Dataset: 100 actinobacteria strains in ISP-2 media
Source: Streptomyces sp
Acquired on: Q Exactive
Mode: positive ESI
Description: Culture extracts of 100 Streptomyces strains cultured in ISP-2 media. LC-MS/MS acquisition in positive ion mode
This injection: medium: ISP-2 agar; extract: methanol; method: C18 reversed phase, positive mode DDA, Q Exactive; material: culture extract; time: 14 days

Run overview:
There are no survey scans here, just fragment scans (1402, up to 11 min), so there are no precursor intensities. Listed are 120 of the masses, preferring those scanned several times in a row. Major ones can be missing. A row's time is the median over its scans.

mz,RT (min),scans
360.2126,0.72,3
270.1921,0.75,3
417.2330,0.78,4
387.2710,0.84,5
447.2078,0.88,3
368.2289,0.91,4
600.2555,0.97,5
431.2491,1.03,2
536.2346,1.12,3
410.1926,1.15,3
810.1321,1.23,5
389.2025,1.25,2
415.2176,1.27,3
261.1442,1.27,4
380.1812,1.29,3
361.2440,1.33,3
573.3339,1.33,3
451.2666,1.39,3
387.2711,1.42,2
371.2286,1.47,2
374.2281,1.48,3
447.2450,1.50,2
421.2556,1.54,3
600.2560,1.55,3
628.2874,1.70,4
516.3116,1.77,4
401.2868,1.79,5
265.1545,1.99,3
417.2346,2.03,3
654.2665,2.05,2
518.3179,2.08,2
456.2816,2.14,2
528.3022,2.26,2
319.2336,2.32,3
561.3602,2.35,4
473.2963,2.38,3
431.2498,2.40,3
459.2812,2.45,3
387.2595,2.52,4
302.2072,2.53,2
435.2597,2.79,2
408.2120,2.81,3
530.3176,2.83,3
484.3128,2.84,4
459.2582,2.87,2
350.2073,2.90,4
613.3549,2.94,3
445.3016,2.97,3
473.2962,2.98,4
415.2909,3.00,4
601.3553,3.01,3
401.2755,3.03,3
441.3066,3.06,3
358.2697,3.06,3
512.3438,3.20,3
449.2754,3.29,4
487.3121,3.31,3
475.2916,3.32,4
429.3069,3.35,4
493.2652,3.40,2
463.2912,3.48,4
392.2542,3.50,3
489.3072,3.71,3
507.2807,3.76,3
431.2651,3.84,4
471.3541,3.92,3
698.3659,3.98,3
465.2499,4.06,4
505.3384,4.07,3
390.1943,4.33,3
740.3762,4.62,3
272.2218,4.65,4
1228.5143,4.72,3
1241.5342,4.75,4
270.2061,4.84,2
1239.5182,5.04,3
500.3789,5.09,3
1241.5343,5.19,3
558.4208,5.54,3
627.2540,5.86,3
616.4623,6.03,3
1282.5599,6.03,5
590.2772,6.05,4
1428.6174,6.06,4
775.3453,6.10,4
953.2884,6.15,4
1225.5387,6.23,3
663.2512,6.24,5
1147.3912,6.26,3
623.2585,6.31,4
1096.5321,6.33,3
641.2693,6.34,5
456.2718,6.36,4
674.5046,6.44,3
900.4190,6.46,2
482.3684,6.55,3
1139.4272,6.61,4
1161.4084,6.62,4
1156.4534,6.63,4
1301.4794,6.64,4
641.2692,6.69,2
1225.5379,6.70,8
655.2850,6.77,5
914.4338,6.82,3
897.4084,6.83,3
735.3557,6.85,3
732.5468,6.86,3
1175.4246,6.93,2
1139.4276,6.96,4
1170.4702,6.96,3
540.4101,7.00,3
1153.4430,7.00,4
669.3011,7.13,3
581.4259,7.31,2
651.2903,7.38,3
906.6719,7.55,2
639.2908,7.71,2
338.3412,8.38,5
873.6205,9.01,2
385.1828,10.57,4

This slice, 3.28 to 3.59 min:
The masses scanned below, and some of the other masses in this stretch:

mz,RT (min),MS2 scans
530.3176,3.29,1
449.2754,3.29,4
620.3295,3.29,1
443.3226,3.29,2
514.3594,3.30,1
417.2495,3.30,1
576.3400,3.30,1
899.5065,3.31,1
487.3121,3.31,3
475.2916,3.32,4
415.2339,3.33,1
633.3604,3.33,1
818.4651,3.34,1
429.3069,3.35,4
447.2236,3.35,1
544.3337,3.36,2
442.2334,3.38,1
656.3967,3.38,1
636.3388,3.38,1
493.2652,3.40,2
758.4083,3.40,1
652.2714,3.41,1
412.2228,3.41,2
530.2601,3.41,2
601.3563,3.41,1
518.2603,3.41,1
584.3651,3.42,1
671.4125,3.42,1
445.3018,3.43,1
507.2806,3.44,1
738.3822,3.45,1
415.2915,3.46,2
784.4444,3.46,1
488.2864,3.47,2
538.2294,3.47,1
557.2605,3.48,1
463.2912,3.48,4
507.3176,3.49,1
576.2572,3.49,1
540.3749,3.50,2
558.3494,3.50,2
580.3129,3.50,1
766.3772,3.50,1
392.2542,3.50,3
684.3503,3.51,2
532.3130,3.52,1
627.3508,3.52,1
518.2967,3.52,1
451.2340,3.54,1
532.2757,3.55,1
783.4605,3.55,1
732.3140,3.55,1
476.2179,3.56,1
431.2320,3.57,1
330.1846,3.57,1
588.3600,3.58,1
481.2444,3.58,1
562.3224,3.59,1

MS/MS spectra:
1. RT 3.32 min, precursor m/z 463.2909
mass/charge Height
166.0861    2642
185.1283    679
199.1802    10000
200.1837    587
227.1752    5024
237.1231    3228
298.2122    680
Likely formula C24H38N4O5 ([M+H]+, ion C24H39N4O5+). Class: Polypeptides.
Structure candidates for C24H38N4O5 [M+H]+, most likely first:
- CC(C)CC(N)C(=O)NC(CC(C)C)C(=O)NC(C)C(=O)NC(Cc1ccccc1)C(=O)O (10%)
- none of these (90%)

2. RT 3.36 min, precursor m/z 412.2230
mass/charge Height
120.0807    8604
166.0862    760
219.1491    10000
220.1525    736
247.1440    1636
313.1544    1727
Assigned ions: 313.1544 C18H21N2O3+, 219.1491 C13H19N2O+, 120.0807 C8H10N+. Likely formula C23H29N3O4 ([M+H]+, ion C23H30N3O4+).
Structure candidates for C23H29N3O4 [M+H]+, most likely first:
- Val-Phe-Phe, CC(C)C(N)C(=O)NC(Cc1ccccc1)C(=O)NC(Cc1ccccc1)C(=O)O (22%)
- Phe-Val-Phe, CC(C)C(NC(=O)C(N)Cc1ccccc1)C(=O)NC(Cc1ccccc1)C(=O)O (7%)
- none of these (71%)

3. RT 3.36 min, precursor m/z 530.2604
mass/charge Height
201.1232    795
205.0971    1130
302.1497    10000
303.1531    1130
Assigned ions: 302.1497 C16H20N3O3+, 205.0971 C11H13N2O2+. Likely formula C26H35N5O7 ([M+H]+, ion C26H36N5O7+).
Structure candidates for C26H35N5O7 [M+H]+, most likely first:
- CCC(C)C(NC(=O)C(N)CC(=O)O)C(=O)N1CCCC1C(=O)NC(Cc1c[nH]c2ccccc12)C(=O)O (in silico) (6%)
- CC(C)CC(NC(=O)C(N)CC(=O)O)C(=O)N1CCCC1C(=O)NC(Cc1c[nH]c2ccccc12)C(=O)O (in silico) (5%)
- none of these (89%)

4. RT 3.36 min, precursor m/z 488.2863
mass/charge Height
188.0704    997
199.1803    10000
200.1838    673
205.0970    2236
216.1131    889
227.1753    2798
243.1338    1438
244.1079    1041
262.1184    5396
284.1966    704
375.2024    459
Assigned ions: 262.1184 C13H16N3O3+, 227.1753 C12H23N2O2+, 199.1803 C11H23N2O+. Likely formula C25H37N5O5 ([M+H]+, ion C25H38N5O5+). Class: Polypeptides.

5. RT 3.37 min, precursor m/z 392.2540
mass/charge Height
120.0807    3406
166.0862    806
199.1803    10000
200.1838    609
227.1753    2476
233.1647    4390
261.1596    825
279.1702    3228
Peaks explained: 279.1702 C15H23N2O3+, 233.1647 C14H21N2O+, 199.1803 C11H23N2O+, 120.0807 C8H10N+. [M+H]+ of C21H33N3O4; a weak lead is Leu-Ile-Phe, CCC(C)C(NC(=O)C(N)CC(C)C)C(=O)NC(Cc1ccccc1)C(=O)O or something close to it. Class: Polypeptides.

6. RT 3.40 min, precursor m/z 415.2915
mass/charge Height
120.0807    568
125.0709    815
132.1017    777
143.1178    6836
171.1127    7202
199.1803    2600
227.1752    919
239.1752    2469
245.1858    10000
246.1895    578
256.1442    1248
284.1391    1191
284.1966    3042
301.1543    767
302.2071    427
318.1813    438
Peaks explained: 245.1858 C12H25N2O3+, 171.1127 C8H15N2O2+, 143.1178 C7H15N2O+. Likely formula C20H38N4O5 ([M+H]+, ion C20H39N4O5+).

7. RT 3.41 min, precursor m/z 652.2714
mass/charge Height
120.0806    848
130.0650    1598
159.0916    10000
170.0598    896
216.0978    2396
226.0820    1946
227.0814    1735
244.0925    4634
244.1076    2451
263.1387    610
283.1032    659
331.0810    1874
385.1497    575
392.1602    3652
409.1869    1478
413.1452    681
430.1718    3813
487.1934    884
Fragment formulas: 244.0925 C9H14N3O5+, 159.0916 C10H11N2+. Tentative composition C31H38N7O9+.

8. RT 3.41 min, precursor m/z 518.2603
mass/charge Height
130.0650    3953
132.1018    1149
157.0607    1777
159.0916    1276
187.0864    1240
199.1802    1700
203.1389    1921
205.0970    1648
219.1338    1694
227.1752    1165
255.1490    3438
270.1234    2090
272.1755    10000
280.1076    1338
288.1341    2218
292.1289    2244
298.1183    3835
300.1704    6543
Assigned ions: 300.1704 C17H22N3O2+, 298.1183 C16H16N3O3+, 272.1755 C16H22N3O+, 130.0650 C9H8N+. Tentative composition C25H36N5O7+.

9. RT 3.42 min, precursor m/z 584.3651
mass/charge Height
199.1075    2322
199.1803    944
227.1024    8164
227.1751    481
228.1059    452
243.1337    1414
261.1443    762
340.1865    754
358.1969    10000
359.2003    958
Formula: undetermined. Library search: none.

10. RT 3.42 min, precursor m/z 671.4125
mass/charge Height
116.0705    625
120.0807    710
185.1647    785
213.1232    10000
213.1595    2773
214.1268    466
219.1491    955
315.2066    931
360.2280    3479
Fragments with one fitting formula: 120.0807 C8H10N+, 116.0705 C5H10NO2+. Formula: undetermined. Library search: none.

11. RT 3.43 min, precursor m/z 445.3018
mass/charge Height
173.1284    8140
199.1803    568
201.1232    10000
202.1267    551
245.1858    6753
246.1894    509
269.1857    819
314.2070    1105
Assigned ions: 201.1232 C9H17N2O3+, 173.1284 C8H17N2O2+. Likely formula C21H40N4O6 ([M+H]+, ion C21H41N4O6+).

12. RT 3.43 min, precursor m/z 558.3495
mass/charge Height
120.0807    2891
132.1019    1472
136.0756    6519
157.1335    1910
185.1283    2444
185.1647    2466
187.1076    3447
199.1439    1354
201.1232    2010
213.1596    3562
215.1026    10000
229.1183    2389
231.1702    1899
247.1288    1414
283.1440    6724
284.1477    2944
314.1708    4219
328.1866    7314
Assigned ions: 328.1866 C15H26N3O5+, 215.1026 C9H15N2O4+. Likely formula C26H47N5O8 ([M+H]+, ion C26H48N5O8+).

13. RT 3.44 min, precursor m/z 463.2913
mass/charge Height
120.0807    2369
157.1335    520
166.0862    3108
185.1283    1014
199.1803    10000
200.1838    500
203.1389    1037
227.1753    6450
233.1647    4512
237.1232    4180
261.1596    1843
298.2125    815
Assigned ions: 233.1647 C14H21N2O+, 227.1753 C12H23N2O2+, 199.1803 C11H23N2O+. Likely formula C24H38N4O5 ([M+H]+, ion C24H39N4O5+). Class: Polypeptides.
Structure candidates for C24H38N4O5 [M+H]+, most likely first:
- CC(C)CC(N)C(=O)NC(CC(C)C)C(=O)NC(C)C(=O)NC(Cc1ccccc1)C(=O)O (10%)
- none of these (90%)

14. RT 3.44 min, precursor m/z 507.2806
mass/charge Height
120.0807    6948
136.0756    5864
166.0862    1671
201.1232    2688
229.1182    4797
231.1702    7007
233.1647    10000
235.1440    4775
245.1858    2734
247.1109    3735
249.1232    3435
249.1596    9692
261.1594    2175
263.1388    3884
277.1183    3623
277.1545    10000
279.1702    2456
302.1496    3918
Likely formula C25H38N4O7 ([M+H]+, ion C25H39N4O7+).

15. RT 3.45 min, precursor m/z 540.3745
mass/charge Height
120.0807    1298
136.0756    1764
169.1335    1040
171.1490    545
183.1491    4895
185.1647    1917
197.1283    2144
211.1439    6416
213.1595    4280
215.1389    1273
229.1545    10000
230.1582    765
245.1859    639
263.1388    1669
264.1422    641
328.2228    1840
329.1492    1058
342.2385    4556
Assigned ions: 229.1545 C11H21N2O3+, 211.1439 C11H19N2O2+. Likely formula C27H49N5O6 ([M+H]+, ion C27H50N5O6+).

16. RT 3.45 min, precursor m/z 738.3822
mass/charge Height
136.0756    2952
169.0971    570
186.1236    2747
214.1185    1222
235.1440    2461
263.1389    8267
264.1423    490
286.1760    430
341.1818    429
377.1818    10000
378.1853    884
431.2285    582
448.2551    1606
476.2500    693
Peaks explained: 263.1389 C14H19N2O3+, 235.1440 C13H19N2O2+, 186.1236 C8H16N3O2+, 136.0756 C8H10NO+. Likely formula C37H51N7O9 ([M+H]+, ion C37H52N7O9+). Class: Carboxylic acids and derivatives.
Structure candidates for C37H51N7O9 [M+H]+, most likely first:
- CC(C)C(NC(=O)C(N)Cc1ccc(O)cc1)C(=O)NC(CC(N)=O)C(=O)NC(C(=O)N1CCCC1C(=O)NC(Cc1ccccc1)C(=O)O)C(C)C (in silico) (16%)
- none of these (84%)

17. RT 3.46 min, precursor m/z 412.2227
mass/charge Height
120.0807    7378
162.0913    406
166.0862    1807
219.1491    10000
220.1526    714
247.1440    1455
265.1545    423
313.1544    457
Assigned ions: 219.1491 C13H19N2O+, 166.0862 C9H12NO2+, 120.0807 C8H10N+. Likely formula C23H29N3O4 ([M+H]+, ion C23H30N3O4+).
Structure candidates for C23H29N3O4 [M+H]+, most likely first:
- Val-Phe-Phe, CC(C)C(N)C(=O)NC(Cc1ccccc1)C(=O)NC(Cc1ccccc1)C(=O)O (22%)
- Phe-Val-Phe, CC(C)C(NC(=O)C(N)Cc1ccccc1)C(=O)NC(Cc1ccccc1)C(=O)O (7%)
- none of these (71%)

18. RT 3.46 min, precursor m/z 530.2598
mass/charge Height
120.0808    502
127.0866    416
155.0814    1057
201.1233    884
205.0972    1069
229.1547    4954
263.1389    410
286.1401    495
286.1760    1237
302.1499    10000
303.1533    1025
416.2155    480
Assigned product ions: 302.1499 C16H20N3O3+, 286.1760 C13H24N3O4+, 229.1547 C11H21N2O3+. Likely formula C26H35N5O7 ([M+H]+, ion C26H36N5O7+).
Structure candidates for C26H35N5O7 [M+H]+, most likely first:
- CCC(C)C(NC(=O)C(N)CC(=O)O)C(=O)N1CCCC1C(=O)NC(Cc1c[nH]c2ccccc12)C(=O)O (in silico) (6%)
- CC(C)CC(NC(=O)C(N)CC(=O)O)C(=O)N1CCCC1C(=O)NC(Cc1c[nH]c2ccccc12)C(=O)O (in silico) (5%)
- none of these (89%)

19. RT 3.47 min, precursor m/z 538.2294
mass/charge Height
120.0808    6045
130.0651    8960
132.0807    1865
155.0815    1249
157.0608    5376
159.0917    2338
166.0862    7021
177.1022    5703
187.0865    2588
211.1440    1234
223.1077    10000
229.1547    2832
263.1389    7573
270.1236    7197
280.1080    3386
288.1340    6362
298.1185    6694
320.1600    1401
Fragment formulas: 298.1185 C16H16N3O3+, 270.1236 C15H16N3O2+, 263.1389 C14H19N2O3+, 223.1077 C11H15N2O3+, 166.0862 C9H12NO2+, 130.0651 C9H8N+. Likely formula C27H31N5O7 ([M+H]+, ion C27H32N5O7+).

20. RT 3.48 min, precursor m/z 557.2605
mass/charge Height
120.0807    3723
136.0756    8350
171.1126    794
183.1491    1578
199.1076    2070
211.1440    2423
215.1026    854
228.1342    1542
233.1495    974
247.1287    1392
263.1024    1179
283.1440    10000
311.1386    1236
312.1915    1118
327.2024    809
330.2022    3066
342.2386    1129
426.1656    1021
Peaks explained: 330.2022 C15H28N3O5+, 283.1440 C17H19N2O2+, 211.1440 C11H19N2O2+, 199.1076 C9H15N2O3+, 136.0756 C8H10NO+, 120.0807 C8H10N+. Tentative composition C28H37N4O8+.

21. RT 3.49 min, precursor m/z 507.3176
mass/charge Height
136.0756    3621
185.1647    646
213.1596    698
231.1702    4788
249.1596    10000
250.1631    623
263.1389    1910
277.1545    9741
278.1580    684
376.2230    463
Ranked ion formulas (unconfirmed): C26H43N4O6+, score 0.19. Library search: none.

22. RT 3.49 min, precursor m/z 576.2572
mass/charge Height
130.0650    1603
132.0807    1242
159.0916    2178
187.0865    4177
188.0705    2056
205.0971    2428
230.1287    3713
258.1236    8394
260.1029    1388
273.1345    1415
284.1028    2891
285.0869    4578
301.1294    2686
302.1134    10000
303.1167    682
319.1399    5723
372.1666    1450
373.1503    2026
Fragments: 319.1399 C15H19N4O4+, 258.1236 C14H16N3O2+, 230.1287 C13H16N3O+, 187.0865 C11H11N2O+. Likely formula C29H33N7O6 ([M+H]+, ion C29H34N7O6+). Class: Polypeptides.
Structure candidates for C29H33N7O6 [M+H]+, most likely first:
- CC(N)C(=O)NC(Cc1c[nH]c2ccccc12)C(=O)NC(CC(N)=O)C(=O)NC(Cc1c[nH]c2ccccc12)C(=O)O (in silico) (21%)
- CC(NC(=O)C(N)Cc1c[nH]c2ccccc12)C(=O)NC(CC(N)=O)C(=O)NC(Cc1c[nH]c2ccccc12)C(=O)O (in silico) (3%)
- none of these (76%)

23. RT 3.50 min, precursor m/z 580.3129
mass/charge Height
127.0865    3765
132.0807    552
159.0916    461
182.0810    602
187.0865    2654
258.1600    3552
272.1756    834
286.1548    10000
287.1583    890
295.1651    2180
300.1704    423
Ion formula C31H42N5O6+; adduct and structure open. Class: Polypeptides.

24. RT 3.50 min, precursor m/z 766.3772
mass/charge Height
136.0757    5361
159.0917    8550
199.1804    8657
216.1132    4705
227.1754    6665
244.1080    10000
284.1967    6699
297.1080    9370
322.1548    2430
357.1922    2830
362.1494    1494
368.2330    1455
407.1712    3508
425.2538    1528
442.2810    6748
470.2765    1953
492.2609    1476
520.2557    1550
Peaks explained: 244.1080 C13H14N3O2+, 199.1804 C11H23N2O+. Likely formula C38H51N7O10 ([M+H]+, ion C38H52N7O10+). Class: Polypeptides.

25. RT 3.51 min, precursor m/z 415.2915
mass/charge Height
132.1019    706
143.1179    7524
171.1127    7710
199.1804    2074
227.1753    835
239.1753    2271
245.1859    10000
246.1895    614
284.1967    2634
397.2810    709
Assigned product ions: 284.1967 C14H26N3O3+, 245.1859 C12H25N2O3+, 239.1753 C13H23N2O2+, 199.1804 C11H23N2O+, 171.1127 C8H15N2O2+, 143.1179 C7H15N2O+. Likely formula C20H38N4O5 ([M+H]+, ion C20H39N4O5+).

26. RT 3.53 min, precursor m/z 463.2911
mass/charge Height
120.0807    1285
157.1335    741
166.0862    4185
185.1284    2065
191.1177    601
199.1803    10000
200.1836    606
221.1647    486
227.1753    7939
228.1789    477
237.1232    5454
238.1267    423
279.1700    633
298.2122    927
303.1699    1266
Assigned product ions: 237.1232 C12H17N2O3+, 227.1753 C12H23N2O2+, 199.1803 C11H23N2O+, 185.1284 C9H17N2O2+, 166.0862 C9H12NO2+, 120.0807 C8H10N+. Likely formula C24H38N4O5 ([M+H]+, ion C24H39N4O5+). Class: Polypeptides.
Structure candidates for C24H38N4O5 [M+H]+, most likely first:
- CC(C)CC(N)C(=O)NC(CC(C)C)C(=O)NC(C)C(=O)NC(Cc1ccccc1)C(=O)O (10%)
- none of these (90%)

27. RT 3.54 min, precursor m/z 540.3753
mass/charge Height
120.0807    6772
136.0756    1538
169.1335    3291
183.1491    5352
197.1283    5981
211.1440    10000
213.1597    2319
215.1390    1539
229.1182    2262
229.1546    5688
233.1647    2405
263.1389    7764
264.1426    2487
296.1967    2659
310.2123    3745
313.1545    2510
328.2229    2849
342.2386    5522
Fragment formulas: 263.1389 C14H19N2O3+, 211.1440 C11H19N2O2+, 120.0807 C8H10N+. Likely formula C27H49N5O6 ([M+H]+, ion C27H50N5O6+).

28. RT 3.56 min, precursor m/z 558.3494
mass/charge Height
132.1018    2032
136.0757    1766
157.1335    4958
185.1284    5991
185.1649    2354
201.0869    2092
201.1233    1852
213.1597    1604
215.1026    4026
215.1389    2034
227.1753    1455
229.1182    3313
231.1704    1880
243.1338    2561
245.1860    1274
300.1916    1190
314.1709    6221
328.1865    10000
Fragments: 328.1865 C15H26N3O5+, 314.1709 C14H24N3O5+, 185.1284 C9H17N2O2+, 157.1335 C8H17N2O+. Likely formula C26H47N5O8 ([M+H]+, ion C26H48N5O8+).

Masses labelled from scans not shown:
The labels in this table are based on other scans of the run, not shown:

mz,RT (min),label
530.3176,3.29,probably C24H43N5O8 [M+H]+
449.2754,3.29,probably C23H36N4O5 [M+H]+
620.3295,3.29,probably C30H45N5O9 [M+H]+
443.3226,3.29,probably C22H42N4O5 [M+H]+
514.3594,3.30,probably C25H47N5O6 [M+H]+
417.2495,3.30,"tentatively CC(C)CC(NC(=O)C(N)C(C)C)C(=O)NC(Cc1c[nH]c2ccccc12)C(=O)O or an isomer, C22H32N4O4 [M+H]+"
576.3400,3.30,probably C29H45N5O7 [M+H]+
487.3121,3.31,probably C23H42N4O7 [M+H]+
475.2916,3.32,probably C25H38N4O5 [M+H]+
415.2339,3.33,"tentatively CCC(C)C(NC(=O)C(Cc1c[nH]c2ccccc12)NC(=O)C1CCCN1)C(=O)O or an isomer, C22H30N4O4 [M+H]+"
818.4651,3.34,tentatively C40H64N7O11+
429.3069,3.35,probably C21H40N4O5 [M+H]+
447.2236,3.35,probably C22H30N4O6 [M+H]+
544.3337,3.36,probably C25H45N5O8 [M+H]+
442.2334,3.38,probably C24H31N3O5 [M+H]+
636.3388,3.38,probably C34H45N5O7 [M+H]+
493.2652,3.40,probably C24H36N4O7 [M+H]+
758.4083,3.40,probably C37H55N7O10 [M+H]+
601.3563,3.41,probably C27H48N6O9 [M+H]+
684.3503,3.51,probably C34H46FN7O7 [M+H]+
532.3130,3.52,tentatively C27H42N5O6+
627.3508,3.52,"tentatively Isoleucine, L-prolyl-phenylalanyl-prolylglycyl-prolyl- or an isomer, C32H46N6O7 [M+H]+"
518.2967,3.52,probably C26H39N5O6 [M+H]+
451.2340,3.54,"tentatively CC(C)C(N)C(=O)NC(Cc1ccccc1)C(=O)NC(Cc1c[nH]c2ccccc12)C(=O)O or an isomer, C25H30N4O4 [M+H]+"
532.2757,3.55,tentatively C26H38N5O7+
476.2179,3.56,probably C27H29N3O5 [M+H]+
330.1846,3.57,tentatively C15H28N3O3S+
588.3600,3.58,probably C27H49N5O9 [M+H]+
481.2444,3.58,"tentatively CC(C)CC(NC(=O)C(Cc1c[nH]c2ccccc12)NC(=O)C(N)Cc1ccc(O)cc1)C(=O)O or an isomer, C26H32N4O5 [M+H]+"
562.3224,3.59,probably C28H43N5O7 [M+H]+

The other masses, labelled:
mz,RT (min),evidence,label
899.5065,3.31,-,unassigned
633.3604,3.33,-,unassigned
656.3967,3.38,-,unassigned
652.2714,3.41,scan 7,tentatively C31H38N7O9+
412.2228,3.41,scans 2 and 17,probably C23H29N3O4 [M+H]+
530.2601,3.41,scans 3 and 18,probably C26H35N5O7 [M+H]+
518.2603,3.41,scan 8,tentatively C25H36N5O7+
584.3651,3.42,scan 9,unassigned
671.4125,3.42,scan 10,unassigned
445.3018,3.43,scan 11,probably C21H40N4O6 [M+H]+
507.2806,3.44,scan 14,probably C25H38N4O7 [M+H]+
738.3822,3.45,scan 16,probably C37H51N7O9 [M+H]+
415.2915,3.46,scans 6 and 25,probably C20H38N4O5 [M+H]+
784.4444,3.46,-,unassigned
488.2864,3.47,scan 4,probably C25H37N5O5 [M+H]+
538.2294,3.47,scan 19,probably C27H31N5O7 [M+H]+
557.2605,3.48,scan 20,tentatively C28H37N4O8+
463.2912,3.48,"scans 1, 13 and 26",probably C24H38N4O5 [M+H]+
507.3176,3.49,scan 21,unassigned
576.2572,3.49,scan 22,probably C29H33N7O6 [M+H]+
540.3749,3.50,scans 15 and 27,probably C27H49N5O6 [M+H]+
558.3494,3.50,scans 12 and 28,probably C26H47N5O8 [M+H]+
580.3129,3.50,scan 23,C31H42N5O6+
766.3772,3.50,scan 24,probably C38H51N7O10 [M+H]+
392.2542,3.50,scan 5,"tentatively Leu-Ile-Phe or an isomer, C21H33N3O4 [M+H]+"
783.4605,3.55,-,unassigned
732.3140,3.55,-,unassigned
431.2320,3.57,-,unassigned